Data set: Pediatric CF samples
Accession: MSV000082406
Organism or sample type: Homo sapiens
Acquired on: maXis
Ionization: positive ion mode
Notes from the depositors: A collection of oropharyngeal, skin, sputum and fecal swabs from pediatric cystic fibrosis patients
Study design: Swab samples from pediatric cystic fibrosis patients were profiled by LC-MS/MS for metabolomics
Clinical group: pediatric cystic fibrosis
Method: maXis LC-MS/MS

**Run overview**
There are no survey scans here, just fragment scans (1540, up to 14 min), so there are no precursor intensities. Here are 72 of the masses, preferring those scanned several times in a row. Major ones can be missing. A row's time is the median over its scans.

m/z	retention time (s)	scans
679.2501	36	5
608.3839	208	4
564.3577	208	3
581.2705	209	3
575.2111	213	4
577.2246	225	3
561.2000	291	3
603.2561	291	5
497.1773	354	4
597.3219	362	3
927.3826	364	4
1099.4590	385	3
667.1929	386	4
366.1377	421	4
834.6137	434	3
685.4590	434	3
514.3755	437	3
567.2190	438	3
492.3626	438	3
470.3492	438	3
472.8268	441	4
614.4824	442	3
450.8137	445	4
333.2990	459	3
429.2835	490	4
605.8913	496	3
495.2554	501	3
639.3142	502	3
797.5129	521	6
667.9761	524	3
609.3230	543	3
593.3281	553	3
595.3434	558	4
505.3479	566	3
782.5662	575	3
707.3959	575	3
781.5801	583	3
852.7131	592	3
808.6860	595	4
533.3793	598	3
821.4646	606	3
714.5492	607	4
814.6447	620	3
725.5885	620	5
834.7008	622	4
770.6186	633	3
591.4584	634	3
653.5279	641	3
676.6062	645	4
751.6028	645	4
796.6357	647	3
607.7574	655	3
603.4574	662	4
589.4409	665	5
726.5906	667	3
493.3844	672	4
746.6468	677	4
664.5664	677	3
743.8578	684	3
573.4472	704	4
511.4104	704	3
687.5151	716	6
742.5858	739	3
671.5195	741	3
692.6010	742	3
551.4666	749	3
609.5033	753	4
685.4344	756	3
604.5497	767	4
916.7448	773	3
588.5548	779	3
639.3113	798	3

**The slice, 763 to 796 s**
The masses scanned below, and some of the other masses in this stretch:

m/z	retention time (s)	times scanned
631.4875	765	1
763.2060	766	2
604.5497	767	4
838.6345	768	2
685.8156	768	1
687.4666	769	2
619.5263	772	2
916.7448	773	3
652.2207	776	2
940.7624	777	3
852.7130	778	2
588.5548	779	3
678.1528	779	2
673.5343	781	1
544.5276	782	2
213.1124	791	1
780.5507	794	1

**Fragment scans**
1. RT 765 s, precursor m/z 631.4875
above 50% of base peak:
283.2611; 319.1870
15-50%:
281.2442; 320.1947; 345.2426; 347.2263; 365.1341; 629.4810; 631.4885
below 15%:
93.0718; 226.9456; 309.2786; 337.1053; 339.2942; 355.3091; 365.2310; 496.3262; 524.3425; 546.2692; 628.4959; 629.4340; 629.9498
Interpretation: Tentative composition C37H68NaO6+. This ion alone may not settle the call. Confidence 0.64.
Fragment ions: m/z 281.2442 C16H34NaO2+; m/z 283.2611 C18H35O2+; m/z 309.2786 C20H37O2+; m/z 319.1870 C17H28NaO4+; m/z 345.2426 C22H33O3+; m/z 365.2310 C21H33O5+; m/z 631.4885 precursor

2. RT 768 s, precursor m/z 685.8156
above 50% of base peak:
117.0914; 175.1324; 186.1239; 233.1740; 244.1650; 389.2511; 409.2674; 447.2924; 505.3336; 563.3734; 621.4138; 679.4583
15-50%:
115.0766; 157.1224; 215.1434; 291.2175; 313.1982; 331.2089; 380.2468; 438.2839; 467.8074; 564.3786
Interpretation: By mass alone: 157.1224 C9H17O2+, 117.0914 C6H13O2+.

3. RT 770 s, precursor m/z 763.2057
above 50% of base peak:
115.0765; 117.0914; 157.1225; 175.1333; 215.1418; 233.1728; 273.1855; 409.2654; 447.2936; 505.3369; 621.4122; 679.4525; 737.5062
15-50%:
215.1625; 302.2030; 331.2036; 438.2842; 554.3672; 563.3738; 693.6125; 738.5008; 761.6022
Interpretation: By mass alone: 157.1225 C9H17O2+, 117.0914 C6H13O2+.

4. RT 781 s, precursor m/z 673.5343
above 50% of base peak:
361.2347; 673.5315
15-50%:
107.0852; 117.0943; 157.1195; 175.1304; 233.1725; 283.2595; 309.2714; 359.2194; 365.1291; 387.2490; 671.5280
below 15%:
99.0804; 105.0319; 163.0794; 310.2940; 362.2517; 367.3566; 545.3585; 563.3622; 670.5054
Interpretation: By mass alone: 107.0852 C8H11+, 99.0804 C6H11O+.

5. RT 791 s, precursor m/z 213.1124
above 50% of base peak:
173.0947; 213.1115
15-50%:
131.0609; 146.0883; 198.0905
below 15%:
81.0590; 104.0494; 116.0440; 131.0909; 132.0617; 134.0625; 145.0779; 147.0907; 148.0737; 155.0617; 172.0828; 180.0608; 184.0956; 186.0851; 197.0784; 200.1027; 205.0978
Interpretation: Tentative composition C12H13N4+. A better scan would help confirm this. Confidence 0.72.
Fragment ions: m/z 104.0494 C7H6N+; m/z 131.0609 C8H7N2+; m/z 148.0737 C7H8N4+•; m/z 173.0947 C10H11N3+•; m/z 213.1115 precursor
Ranked candidates for C12H12N4 [M+H]+: Cc1cc2ncccc2c2nc(N)n(C)c12: 0.23; not listed: 0.77

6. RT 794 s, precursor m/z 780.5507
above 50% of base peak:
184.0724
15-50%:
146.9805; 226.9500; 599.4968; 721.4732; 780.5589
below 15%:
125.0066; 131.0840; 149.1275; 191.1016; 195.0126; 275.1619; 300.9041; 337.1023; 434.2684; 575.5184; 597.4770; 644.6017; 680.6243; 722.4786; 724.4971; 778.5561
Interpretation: Probably PC 36:5, C44H78NO8P, as [M+H]+. Confidence 0.86.
Fragment ions: m/z 184.0724 C5H15NO4P+; m/z 337.1023 C13H22O8P+; m/z 575.5184 C41H67O+

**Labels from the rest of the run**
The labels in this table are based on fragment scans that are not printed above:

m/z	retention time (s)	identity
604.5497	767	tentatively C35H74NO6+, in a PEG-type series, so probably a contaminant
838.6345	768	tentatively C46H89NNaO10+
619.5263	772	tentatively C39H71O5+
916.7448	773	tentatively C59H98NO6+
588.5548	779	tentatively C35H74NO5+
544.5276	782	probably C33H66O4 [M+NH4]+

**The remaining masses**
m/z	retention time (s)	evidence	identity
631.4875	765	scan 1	tentatively C37H68NaO6+
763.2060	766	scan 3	unknown
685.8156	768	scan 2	unknown
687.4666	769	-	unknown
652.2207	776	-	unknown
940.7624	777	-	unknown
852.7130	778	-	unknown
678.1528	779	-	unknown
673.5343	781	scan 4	unknown
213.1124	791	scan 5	tentatively C12H13N4+
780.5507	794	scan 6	likely PC 36:5, C44H78NO8P [M+H]+